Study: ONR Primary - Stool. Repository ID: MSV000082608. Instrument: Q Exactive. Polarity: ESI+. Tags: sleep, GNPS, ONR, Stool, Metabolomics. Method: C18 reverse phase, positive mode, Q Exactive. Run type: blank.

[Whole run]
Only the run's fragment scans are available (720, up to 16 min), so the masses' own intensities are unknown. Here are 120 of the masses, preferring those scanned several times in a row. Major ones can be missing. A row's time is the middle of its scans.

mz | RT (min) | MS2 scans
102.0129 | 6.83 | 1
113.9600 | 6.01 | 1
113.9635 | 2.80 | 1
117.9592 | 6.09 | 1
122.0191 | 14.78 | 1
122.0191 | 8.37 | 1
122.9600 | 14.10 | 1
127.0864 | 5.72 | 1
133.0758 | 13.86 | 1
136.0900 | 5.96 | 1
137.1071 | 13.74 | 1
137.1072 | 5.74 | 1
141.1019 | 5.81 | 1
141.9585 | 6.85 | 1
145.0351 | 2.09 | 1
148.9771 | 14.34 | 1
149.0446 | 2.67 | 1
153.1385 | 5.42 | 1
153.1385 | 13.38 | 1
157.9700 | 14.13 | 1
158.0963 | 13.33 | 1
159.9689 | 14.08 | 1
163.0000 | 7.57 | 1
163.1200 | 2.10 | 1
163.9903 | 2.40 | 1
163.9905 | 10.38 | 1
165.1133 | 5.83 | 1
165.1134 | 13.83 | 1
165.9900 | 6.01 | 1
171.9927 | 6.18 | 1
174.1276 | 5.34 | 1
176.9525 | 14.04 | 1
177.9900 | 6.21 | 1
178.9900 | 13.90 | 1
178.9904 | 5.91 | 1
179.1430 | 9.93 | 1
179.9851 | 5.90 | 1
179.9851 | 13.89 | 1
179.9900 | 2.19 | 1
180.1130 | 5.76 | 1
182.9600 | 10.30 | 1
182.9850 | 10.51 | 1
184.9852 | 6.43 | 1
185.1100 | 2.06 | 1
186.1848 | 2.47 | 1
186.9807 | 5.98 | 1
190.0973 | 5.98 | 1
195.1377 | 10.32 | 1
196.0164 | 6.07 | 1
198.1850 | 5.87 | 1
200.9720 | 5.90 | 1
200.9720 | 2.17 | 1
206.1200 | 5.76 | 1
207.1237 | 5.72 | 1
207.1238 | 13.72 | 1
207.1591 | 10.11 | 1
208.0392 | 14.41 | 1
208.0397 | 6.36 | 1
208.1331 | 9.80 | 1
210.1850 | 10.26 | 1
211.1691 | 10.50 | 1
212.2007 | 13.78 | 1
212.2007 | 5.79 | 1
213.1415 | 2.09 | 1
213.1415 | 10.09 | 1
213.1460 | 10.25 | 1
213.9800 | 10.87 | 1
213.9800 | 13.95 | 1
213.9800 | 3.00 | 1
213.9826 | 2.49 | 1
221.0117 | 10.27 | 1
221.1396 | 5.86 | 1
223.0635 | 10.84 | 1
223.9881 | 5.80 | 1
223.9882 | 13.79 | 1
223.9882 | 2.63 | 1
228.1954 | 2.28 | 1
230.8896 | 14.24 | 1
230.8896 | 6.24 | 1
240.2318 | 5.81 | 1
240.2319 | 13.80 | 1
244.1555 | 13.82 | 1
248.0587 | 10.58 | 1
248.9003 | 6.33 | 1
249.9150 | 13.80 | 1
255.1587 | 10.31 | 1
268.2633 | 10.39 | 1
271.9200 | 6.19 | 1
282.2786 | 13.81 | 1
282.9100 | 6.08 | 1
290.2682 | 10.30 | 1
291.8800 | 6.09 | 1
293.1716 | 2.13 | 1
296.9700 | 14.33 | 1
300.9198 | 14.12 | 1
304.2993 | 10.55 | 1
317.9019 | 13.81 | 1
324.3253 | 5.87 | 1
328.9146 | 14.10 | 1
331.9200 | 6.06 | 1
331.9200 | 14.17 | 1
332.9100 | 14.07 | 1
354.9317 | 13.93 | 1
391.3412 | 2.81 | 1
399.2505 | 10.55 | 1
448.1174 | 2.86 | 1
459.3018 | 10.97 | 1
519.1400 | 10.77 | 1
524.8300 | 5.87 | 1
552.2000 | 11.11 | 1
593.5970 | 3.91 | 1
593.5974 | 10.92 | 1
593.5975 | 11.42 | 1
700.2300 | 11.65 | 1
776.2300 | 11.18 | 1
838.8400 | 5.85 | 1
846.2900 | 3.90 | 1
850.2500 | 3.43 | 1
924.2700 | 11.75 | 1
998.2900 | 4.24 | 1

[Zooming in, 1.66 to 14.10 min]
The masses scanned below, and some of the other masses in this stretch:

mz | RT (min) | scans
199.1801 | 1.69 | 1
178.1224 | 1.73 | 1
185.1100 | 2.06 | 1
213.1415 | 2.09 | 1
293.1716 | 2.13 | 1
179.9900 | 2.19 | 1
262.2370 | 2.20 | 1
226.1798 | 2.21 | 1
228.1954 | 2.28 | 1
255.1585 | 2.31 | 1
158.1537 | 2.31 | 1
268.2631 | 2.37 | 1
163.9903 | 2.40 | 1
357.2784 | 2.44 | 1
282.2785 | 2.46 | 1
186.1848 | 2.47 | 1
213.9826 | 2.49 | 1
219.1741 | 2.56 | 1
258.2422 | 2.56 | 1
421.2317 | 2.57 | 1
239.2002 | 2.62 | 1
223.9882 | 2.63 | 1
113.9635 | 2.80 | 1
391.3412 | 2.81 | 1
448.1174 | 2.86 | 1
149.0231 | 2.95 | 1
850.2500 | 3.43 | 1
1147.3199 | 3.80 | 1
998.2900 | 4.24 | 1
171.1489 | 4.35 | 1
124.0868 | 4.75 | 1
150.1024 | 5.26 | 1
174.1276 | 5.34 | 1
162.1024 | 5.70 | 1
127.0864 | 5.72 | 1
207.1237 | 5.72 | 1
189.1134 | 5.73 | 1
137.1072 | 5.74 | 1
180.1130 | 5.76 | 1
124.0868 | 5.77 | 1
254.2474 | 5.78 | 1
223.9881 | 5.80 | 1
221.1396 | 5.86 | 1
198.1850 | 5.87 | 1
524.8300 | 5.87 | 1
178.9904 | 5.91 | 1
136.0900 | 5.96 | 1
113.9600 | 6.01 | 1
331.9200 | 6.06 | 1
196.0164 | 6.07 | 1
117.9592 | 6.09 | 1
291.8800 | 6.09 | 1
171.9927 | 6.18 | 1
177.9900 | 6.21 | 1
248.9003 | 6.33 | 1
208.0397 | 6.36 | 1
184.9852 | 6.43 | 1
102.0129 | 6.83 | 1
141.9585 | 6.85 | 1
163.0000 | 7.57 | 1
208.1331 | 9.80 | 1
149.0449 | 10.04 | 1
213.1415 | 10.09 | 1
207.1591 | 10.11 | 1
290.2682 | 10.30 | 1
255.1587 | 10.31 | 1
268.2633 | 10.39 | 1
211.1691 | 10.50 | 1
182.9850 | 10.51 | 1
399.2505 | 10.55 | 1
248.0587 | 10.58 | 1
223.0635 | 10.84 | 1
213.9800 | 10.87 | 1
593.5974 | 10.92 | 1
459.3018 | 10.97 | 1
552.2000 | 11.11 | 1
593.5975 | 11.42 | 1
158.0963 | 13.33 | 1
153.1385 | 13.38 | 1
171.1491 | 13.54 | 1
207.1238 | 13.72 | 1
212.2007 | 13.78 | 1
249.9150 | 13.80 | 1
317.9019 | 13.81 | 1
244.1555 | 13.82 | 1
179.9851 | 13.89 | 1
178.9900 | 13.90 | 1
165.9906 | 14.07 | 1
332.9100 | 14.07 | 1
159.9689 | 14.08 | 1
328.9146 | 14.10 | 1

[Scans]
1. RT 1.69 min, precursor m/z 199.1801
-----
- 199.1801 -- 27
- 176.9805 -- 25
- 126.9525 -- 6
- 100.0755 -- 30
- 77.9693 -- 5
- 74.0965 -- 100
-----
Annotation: C11H23N2O+; most likely C11H22N2O as [M+H]+. No structure assigned.
Peaks:
74.0965 C4H12N+
100.0755 C5H10NO+ loss of C6H13N
199.1801 C11H23N2O+ precursor
Ranked candidates for C11H22N2O [M+H]+:
3-cyclohexyl-1,1-diethylurea, CCN(CC)C(=O)NC1CCCCC1 (0.11)
none of these (0.89)

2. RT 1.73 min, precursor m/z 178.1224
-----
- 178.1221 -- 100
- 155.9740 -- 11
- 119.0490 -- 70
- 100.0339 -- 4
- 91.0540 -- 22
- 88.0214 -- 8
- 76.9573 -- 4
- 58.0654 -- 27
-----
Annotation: Composition C11H16NO+; not identified further.
Peaks:
58.0654 C3H8N+
91.0540 C7H7+ loss of C4H9NO
119.0490 C8H7O+ loss of C3H9N
178.1221 C11H16NO+ precursor
Ranked candidates for C11H16NO [M]+:
(3-formylphenyl)methyl-trimethylazanium, C[N+](C)(C)Cc1cccc(C=O)c1 (0.18)
(2-formylphenyl)methyl-trimethylazanium, C[N+](C)(C)Cc1ccccc1C=O (0.18)
trimethyl(phenacyl)azanium, C[N+](C)(C)CC(=O)c1ccccc1 (0.16)
(4-formylphenyl)methyl-trimethylazanium, C[N+](C)(C)Cc1ccc(C=O)cc1 (0.04)
none of these (0.44)

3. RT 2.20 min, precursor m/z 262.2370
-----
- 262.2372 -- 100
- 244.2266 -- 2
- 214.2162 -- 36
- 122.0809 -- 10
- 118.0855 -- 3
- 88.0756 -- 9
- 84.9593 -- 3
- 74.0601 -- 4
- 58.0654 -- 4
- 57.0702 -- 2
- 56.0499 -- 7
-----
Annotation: Composition C14H32NO3+; not identified further.
Peaks:
56.0499 C3H6N+
57.0702 C4H9+
58.0654 C3H8N+
74.0601 C3H8NO+
88.0756 C4H10NO+
118.0855 C5H12NO2+
122.0809 C4H12NO3+
214.2162 C13H28NO+ loss of CH4O2
244.2266 C14H30NO2+ loss of H2O
262.2372 C14H32NO3+ precursor

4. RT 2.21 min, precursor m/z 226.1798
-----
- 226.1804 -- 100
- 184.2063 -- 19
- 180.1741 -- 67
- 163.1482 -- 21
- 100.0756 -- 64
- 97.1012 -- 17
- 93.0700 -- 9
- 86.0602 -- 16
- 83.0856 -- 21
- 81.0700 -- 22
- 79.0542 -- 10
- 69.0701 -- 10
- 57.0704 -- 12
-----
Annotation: Composition C13H24NO2+; not identified further.
Peaks:
57.0704 C4H9+
69.0701 C5H9+
79.0542 C6H7+
81.0700 C6H9+
83.0856 C6H11+
86.0602 C4H8NO+
93.0700 C7H9+
97.1012 C7H13+
100.0756 C5H10NO+
163.1482 C12H19+ loss of CH5NO2
180.1741 C12H22N+ loss of CH2O2
226.1804 C13H24NO2+ precursor

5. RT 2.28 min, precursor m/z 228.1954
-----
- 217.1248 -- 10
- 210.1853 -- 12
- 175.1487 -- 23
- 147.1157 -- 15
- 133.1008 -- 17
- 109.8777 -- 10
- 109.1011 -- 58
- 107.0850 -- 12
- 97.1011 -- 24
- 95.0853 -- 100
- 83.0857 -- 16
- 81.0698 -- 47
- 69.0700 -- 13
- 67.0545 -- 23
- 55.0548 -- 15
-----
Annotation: Composition C13H26NO2+; not identified further.
Peaks:
55.0548 C4H7+
67.0545 C5H7+
69.0700 C5H9+
81.0698 C6H9+
83.0857 C6H11+
95.0853 C7H11+
97.1011 C7H13+
107.0850 C8H11+
109.1011 C8H13+
133.1008 C10H13+
175.1487 C13H19+ loss of 2 H2O + NH3
210.1853 C13H24NO+ loss of H2O

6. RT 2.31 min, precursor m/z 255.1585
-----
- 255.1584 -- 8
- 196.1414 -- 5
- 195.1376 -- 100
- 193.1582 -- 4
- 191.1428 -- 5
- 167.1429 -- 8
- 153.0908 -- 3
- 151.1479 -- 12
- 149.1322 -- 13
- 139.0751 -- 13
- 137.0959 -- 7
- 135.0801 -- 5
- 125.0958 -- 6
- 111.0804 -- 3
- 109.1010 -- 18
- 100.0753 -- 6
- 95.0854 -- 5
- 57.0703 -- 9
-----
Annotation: Composition C14H23O4+; not identified further.
Peaks:
57.0703 C4H9+
95.0854 C7H11+
109.1010 C8H13+
125.0958 C8H13O+
135.0801 C9H11O+
137.0959 C9H13O+
139.0751 C8H11O2+
149.1322 C11H17+
151.1479 C11H19+
167.1429 C11H19O+ loss of C3H4O3
191.1428 C13H19O+ loss of CH2O2 + H2O
193.1582 C13H21O+ loss of CH2O3
195.1376 C12H19O2+ loss of C2H4O2
255.1584 C14H23O4+ precursor

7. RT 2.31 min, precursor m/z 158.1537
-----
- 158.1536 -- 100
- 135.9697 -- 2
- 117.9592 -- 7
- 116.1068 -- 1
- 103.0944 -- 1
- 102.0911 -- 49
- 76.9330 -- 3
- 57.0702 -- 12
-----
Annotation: C9H20NO+; most likely C9H19NO as [M+H]+. No structure assigned.
Peaks:
57.0702 C4H9+
102.0911 C5H12NO+ loss of C4H8
158.1536 C9H20NO+ precursor

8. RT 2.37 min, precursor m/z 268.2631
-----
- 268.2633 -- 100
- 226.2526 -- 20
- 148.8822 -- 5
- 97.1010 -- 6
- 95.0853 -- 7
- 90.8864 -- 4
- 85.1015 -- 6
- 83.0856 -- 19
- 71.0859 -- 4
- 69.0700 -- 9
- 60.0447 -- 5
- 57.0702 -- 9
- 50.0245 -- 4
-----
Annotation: Composition C17H34NO+; not identified further.
Peaks:
57.0702 C4H9+
60.0447 C2H6NO+
69.0700 C5H9+
71.0859 C5H11+
83.0856 C6H11+
85.1015 C6H13+
95.0853 C7H11+
97.1010 C7H13+
226.2526 C15H32N+ loss of C2H2O
268.2633 C17H34NO+ precursor

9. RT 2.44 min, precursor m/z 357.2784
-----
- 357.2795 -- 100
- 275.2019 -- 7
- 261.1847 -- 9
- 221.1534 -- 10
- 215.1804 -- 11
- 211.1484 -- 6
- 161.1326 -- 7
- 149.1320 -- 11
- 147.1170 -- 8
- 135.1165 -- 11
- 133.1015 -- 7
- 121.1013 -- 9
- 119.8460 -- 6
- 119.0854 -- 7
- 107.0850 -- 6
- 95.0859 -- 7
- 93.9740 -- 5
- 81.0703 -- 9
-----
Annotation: Composition C24H37O2+; not identified further. Likely class: Steroids and steroid derivatives.
Peaks:
81.0703 C6H9+
95.0859 C7H11+
107.0850 C8H11+
119.0854 C9H11+
121.1013 C9H13+
133.1015 C10H13+
135.1165 C10H15+
147.1170 C11H15+
149.1320 C11H17+
161.1326 C12H17+
211.1484 C16H19+
221.1534 C14H21O2+
261.1847 C17H25O2+ loss of C7H12
357.2795 C24H37O2+ precursor

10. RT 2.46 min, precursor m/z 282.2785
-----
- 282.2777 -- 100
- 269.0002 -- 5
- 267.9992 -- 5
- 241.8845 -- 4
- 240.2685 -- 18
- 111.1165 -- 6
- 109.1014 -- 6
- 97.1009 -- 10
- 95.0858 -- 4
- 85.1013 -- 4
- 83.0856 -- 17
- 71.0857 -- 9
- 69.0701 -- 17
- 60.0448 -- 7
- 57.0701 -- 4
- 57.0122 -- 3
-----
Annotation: Composition C18H36NO+; not identified further.
Peaks:
57.0701 C4H9+
60.0448 C2H6NO+
69.0701 C5H9+
71.0857 C5H11+
83.0856 C6H11+
85.1013 C6H13+
95.0858 C7H11+
97.1009 C7H13+
109.1014 C8H13+
111.1165 C8H15+
240.2685 C16H34N+ loss of C2H2O
282.2777 C18H36NO+ precursor
Ranked candidates:
N-[(E)-hexadec-2-enyl]acetamide, CCCCCCCCCCCCCC=CCNC(C)=O as [M+H]+ (0.26)
N-[(2S,3R)-3-hydroxyhexadecan-2-yl]acetamide, CCCCCCCCCCCCCC(O)C(C)NC(C)=O as [M+H-H2O]+ (0.08)
none of these (0.66)

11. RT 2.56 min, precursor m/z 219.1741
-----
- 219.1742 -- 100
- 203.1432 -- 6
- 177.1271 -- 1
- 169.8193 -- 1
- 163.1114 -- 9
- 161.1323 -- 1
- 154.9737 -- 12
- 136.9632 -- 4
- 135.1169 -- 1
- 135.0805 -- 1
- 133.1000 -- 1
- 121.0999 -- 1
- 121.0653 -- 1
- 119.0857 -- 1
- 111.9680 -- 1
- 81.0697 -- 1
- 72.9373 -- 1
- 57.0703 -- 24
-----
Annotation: C15H23O+; most likely C15H22O as [M+H]+. No structure assigned.
Peaks:
57.0703 C4H9+
119.0857 C9H11+
135.0805 C9H11O+ loss of C6H12
135.1169 C10H15+ loss of C5H8O
161.1323 C12H17+ loss of C3H6O
163.1114 C11H15O+ loss of C4H8
177.1271 C12H17O+ loss of C3H6
203.1432 C14H19O+ loss of CH4
219.1742 C15H23O+ precursor
Ranked candidates:
3,5-Di-tert-butylbenzaldehyde, CC(C)(C)c1cc(C=O)cc(C(C)(C)C)c1 as [M+H]+ (0.18)
3,5-Di-tert-butyl-4-hydroxybenzyl alcohol, CC(C)(C)c1cc(CO)cc(C(C)(C)C)c1O as [M+H-H2O]+ (0.08)
none of these (0.74)

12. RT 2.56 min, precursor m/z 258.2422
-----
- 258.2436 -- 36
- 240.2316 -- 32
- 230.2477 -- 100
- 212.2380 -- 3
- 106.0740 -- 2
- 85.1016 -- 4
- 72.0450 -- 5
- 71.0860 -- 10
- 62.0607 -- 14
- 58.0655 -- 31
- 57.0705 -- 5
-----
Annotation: Composition C15H32NO2+; not identified further. Likely class: Carboxylic acids and derivatives.
Peaks:
57.0705 C4H9+
58.0655 C3H8N+
62.0607 C2H8NO+
71.0860 C5H11+
72.0450 C3H6NO+
85.1016 C6H13+
230.2477 C14H32NO+ loss of CO
240.2316 C15H30NO+ loss of H2O
258.2436 C15H32NO2+ precursor

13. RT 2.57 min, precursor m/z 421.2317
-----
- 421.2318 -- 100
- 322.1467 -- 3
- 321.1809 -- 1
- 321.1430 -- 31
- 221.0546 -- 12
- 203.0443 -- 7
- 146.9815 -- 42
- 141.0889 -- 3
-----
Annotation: C18H39NaO7P+; most likely C18H39O7P as [M+Na]+. No structure assigned. Likely class: Organic phosphoric acids and derivatives.
Peaks:
141.0889 C6H14NaO2+
146.9815 C2H5NaO4P+
203.0443 C6H13NaO4P+
221.0546 C6H15NaO5P+
321.1430 C12H27NaO6P+
421.2318 C18H39NaO7P+ precursor

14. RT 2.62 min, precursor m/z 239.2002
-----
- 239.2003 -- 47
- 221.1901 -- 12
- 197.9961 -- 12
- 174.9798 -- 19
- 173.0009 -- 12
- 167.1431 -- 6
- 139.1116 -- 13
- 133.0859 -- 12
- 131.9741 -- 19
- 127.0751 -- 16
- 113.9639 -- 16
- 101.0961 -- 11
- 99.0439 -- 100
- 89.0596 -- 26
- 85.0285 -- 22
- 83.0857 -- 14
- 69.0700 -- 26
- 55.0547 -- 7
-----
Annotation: Composition C15H27O2+; not identified further.
Peaks:
55.0547 C4H7+
69.0700 C5H9+
83.0857 C6H11+
85.0285 C4H5O2+
99.0439 C5H7O2+
101.0961 C6H13O+
127.0751 C7H11O2+
139.1116 C9H15O+
167.1431 C11H19O+ loss of C4H8O
221.1901 C15H25O+ loss of H2O
239.2003 C15H27O2+ precursor

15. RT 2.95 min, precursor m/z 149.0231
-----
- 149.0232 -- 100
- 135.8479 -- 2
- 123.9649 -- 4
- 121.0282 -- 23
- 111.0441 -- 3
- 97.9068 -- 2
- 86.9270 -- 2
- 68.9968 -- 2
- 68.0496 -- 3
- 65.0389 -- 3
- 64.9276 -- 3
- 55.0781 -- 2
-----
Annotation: Composition C8H5O3+; not identified further.
Peaks:
65.0389 C5H5+ loss of C3O3
68.9968 C3HO2+ loss of C5H4O
121.0282 C7H5O2+ loss of CO
149.0232 C8H5O3+ precursor

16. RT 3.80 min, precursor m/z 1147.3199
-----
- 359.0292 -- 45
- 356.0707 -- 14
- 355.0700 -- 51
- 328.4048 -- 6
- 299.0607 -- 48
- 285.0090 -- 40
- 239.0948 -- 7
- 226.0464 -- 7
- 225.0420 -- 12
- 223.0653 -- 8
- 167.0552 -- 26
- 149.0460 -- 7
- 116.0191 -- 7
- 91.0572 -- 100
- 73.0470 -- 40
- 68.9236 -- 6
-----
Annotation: Likely siloxane background ion.

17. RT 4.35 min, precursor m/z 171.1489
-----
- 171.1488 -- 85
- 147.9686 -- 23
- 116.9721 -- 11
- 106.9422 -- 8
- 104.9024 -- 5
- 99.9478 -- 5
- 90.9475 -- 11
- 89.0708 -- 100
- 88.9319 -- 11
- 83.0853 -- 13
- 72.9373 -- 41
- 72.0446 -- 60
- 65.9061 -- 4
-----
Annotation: C9H19N2O+; most likely C9H18N2O as [M+H]+. No structure assigned.
Peaks:
72.0446 C3H6NO+ loss of C6H13N
83.0853 C6H11+ loss of C3H8N2O
89.0708 C3H9N2O+ loss of C6H10
171.1488 C9H19N2O+ precursor
Ranked candidates for C9H18N2O [M+H]+:
3-Cyclohexyl-1,1-dimethylurea, CN(C)C(=O)NC1CCCCC1 (0.30)
none of these (0.70)

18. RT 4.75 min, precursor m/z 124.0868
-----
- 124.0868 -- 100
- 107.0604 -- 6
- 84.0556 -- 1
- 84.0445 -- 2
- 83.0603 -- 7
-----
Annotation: Composition C6H10N3+; not identified further.
Peaks:
83.0603 C4H7N2+ loss of C2H3N
84.0556 C3H6N3+ loss of C3H4
107.0604 C6H7N2+ loss of NH3
124.0868 C6H10N3+ precursor

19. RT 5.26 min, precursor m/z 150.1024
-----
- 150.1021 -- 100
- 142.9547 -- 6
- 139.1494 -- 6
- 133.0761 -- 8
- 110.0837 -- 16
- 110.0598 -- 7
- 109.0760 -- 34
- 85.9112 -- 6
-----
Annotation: Composition C8H12N3+; not identified further.
Peaks:
109.0760 C6H9N2+ loss of C2H3N
133.0761 C8H9N2+ loss of NH3
150.1021 C8H12N3+ precursor

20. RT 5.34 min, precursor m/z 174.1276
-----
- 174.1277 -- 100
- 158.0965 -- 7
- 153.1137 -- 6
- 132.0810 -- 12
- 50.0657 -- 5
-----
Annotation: C12H16N+; most likely C12H15N as [M+H]+. No structure assigned.
Peaks:
132.0810 C9H10N+ loss of C3H6
158.0965 C11H12N+ loss of CH4
174.1277 C12H16N+ precursor

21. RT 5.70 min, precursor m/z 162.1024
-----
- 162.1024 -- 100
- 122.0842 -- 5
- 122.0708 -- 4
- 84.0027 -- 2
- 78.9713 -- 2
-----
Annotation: C9H12N3+; most likely C9H11N3 as [M+H]+. No structure assigned.
Peaks:
122.0708 C6H8N3+ loss of C3H4
122.0842 C7H10N2+•
162.1024 C9H12N3+ precursor

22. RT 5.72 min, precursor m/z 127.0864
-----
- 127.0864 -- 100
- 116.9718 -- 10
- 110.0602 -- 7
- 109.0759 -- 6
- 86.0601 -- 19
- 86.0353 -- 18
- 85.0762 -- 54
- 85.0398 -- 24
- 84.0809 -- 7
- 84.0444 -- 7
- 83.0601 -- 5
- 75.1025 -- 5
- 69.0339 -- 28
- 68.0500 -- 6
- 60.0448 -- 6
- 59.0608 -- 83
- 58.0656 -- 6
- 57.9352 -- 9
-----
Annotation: Composition C6H11N2O+; not identified further.
Peaks:
58.0656 C3H8N+ loss of C3H3NO
59.0608 C2H7N2+ loss of C4H4O
60.0448 C2H6NO+ loss of C4H5N
68.0500 C4H6N+ loss of C2H5NO
69.0339 C4H5O+ loss of C2H6N2
83.0601 C4H7N2+ loss of C2H4O
84.0444 C4H6NO+ loss of C2H5N
84.0809 C5H10N+ loss of HNCO
85.0398 C3H5N2O+ loss of C3H6
85.0762 C4H9N2+ loss of C2H2O
86.0601 C4H8NO+ loss of C2H3N
109.0759 C6H9N2+ loss of H2O
110.0602 C6H8NO+ loss of NH3
127.0864 C6H11N2O+ precursor

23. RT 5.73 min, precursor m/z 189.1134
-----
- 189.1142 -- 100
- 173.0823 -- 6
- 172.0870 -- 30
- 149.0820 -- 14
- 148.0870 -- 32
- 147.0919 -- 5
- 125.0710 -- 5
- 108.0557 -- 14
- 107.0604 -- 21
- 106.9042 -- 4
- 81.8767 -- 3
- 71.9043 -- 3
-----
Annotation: Composition C10H13N4+; not identified further.
Peaks:
107.0604 C6H7N2+ loss of C4H6N2
108.0557 C5H6N3+ loss of C5H7N
147.0919 C9H11N2+ loss of CH2N2
148.0870 C8H10N3+ loss of C2H3N
149.0820 C7H9N4+ loss of C3H4
172.0870 C10H10N3+ loss of NH3
173.0823 C9H9N4+ loss of CH4
189.1142 C10H13N4+ precursor

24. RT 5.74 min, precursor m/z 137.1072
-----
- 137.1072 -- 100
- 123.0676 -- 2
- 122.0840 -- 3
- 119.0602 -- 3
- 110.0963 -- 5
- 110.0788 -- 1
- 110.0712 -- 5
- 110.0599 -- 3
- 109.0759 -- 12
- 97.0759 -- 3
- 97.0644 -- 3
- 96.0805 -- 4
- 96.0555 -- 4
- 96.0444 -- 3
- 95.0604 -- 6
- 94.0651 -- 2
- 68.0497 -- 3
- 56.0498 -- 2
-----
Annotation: Composition C8H13N2+; not identified further.
Peaks:
56.0498 C3H6N+ loss of C5H7N
68.0497 C4H6N+ loss of C4H7N
94.0651 C6H8N+ loss of C2H5N
95.0604 C5H7N2+ loss of C3H6
96.0805 C6H10N+ loss of C2H3N
97.0759 C5H9N2+ loss of C3H4
109.0759 C6H9N2+ loss of C2H4
110.0963 C7H12N+ loss of HCN
122.0840 C7H10N2+•
137.1072 C8H13N2+ precursor

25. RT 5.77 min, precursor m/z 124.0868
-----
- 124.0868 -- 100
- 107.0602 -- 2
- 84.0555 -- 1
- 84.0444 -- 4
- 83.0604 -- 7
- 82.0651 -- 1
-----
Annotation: Composition C6H10N3+; not identified further. Likely class: Diazines.
Peaks:
82.0651 C5H8N+ loss of CH2N2
83.0604 C4H7N2+ loss of C2H3N
84.0555 C3H6N3+ loss of C3H4
107.0602 C6H7N2+ loss of NH3
124.0868 C6H10N3+ precursor

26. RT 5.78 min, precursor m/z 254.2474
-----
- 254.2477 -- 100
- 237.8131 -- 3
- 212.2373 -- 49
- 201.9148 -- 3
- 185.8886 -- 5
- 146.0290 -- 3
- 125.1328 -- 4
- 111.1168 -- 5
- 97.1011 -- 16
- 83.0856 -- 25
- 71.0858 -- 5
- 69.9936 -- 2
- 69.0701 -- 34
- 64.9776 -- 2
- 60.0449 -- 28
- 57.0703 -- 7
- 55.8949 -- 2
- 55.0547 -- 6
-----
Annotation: Composition C16H32NO+; not identified further.
Peaks:
55.0547 C4H7+
57.0703 C4H9+
60.0449 C2H6NO+
69.0701 C5H9+
71.0858 C5H11+
83.0856 C6H11+
97.1011 C7H13+
111.1168 C8H15+
125.1328 C9H17+
212.2373 C14H30N+ loss of C2H2O
254.2477 C16H32NO+ precursor

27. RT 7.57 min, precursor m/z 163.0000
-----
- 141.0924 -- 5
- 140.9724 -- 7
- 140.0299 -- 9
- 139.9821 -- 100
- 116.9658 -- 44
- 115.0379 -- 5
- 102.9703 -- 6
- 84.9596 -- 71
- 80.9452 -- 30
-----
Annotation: Likely inorganic or metal-containing ion.

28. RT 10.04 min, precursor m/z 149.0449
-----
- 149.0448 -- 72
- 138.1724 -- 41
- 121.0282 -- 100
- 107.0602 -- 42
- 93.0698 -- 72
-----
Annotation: Ion formula probably C6H13S2+.

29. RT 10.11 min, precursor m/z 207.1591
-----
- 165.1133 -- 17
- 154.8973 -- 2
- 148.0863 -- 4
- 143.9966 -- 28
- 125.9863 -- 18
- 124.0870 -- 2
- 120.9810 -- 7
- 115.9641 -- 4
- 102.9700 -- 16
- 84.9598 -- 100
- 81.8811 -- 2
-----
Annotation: Losses from the precursor: C3H6 to 165.1133.

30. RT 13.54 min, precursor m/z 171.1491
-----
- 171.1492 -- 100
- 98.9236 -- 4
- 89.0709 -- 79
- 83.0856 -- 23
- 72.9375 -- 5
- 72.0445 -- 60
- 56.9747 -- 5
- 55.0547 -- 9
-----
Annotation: C9H19N2O+; most likely C9H18N2O as [M+H]+. No structure assigned.
Peaks:
55.0547 C4H7+
72.0445 C3H6NO+ loss of C6H13N
83.0856 C6H11+ loss of C3H8N2O
89.0709 C3H9N2O+ loss of C6H10
171.1492 C9H19N2O+ precursor
Ranked candidates for C9H18N2O [M+H]+:
3-Cyclohexyl-1,1-dimethylurea, CN(C)C(=O)NC1CCCCC1 (0.14)
none of these (0.86)

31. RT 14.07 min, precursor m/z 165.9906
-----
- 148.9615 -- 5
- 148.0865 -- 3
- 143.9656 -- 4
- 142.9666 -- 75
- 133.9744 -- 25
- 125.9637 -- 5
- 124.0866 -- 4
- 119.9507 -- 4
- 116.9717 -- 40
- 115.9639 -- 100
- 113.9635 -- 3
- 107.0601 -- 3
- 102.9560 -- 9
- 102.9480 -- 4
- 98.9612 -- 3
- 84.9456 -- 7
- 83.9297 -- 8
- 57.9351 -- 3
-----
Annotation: Likely inorganic or metal-containing ion.

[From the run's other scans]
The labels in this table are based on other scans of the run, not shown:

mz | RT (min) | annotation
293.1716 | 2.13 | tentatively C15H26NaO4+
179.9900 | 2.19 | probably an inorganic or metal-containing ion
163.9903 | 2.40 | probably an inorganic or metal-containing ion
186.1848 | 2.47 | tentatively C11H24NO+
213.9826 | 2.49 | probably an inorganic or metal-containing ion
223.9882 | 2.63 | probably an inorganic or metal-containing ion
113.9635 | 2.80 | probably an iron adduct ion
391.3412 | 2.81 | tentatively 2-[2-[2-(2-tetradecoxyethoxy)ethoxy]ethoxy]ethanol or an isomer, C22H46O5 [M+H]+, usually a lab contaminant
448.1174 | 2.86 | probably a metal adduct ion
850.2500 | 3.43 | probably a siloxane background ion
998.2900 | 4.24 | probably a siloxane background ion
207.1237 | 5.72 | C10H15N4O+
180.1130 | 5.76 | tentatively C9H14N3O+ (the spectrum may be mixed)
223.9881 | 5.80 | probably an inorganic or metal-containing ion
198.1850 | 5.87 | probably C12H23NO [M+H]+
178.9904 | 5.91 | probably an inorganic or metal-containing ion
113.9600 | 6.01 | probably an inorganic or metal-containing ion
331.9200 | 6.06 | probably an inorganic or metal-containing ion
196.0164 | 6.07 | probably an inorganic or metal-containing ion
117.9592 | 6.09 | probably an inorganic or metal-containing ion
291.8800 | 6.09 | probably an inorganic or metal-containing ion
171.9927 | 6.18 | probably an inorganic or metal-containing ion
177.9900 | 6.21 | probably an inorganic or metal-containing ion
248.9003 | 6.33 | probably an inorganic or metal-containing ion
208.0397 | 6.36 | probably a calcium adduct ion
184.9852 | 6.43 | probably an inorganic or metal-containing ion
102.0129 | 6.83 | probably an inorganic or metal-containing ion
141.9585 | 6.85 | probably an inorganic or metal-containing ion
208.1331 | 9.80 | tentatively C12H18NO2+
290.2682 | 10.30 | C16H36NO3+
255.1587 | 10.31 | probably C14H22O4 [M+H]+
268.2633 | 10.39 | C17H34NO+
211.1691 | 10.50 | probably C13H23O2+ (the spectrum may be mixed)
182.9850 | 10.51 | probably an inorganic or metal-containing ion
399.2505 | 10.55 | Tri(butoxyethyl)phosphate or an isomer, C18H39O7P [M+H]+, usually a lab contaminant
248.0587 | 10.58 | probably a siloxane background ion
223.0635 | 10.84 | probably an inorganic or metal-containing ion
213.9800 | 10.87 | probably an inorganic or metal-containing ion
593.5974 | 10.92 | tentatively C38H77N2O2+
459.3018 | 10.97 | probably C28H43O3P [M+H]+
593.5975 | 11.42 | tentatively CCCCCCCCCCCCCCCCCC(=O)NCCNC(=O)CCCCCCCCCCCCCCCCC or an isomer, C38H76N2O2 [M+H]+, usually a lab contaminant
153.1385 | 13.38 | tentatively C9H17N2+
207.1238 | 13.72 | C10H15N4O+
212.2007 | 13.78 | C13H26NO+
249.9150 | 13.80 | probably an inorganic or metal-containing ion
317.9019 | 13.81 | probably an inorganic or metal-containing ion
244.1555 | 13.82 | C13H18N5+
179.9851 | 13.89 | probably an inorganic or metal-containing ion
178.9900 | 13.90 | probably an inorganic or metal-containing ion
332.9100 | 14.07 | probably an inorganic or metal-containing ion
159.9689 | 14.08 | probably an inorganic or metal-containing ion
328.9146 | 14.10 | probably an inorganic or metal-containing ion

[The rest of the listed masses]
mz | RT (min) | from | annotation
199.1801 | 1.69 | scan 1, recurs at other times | probably C11H22N2O [M+H]+ (perhaps background, or a peak's tail)
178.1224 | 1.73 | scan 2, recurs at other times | C11H16NO+ (perhaps background, or a peak's tail)
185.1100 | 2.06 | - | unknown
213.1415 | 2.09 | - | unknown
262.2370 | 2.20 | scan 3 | C14H32NO3+
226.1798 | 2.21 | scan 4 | C13H24NO2+
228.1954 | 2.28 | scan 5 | C13H26NO2+
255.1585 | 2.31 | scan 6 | C14H23O4+
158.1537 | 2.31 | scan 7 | probably C9H19NO [M+H]+
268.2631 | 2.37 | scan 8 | C17H34NO+
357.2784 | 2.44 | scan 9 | C24H37O2+
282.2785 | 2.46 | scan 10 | C18H36NO+
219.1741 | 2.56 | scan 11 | probably C15H22O [M+H]+
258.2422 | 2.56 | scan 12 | C15H32NO2+
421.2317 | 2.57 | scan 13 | probably C18H39O7P [M+Na]+
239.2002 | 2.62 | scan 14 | C15H27O2+
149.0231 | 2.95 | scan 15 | C8H5O3+
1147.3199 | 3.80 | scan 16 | probably a siloxane background ion
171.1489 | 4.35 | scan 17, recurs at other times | probably C9H18N2O [M+H]+ (perhaps background, or a peak's tail)
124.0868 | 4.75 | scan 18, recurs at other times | C6H10N3+ (perhaps background, or a peak's tail)
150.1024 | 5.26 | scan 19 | C8H12N3+
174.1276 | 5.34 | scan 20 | probably C12H15N [M+H]+
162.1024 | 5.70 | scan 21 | probably C9H11N3 [M+H]+
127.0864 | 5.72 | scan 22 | C6H11N2O+
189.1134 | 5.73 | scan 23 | C10H13N4+
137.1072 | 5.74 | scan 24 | C8H13N2+
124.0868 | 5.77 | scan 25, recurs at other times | C6H10N3+ (perhaps background, or a peak's tail)
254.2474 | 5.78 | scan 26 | C16H32NO+
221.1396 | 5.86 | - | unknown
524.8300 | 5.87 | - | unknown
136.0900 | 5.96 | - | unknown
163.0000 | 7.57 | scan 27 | probably an inorganic or metal-containing ion
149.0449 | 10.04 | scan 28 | tentatively C6H13S2+
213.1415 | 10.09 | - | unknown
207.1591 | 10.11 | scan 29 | unknown
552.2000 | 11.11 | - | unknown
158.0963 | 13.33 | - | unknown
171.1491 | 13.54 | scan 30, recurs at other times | probably C9H18N2O [M+H]+ (perhaps background, or a peak's tail)
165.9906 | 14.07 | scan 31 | probably an inorganic or metal-containing ion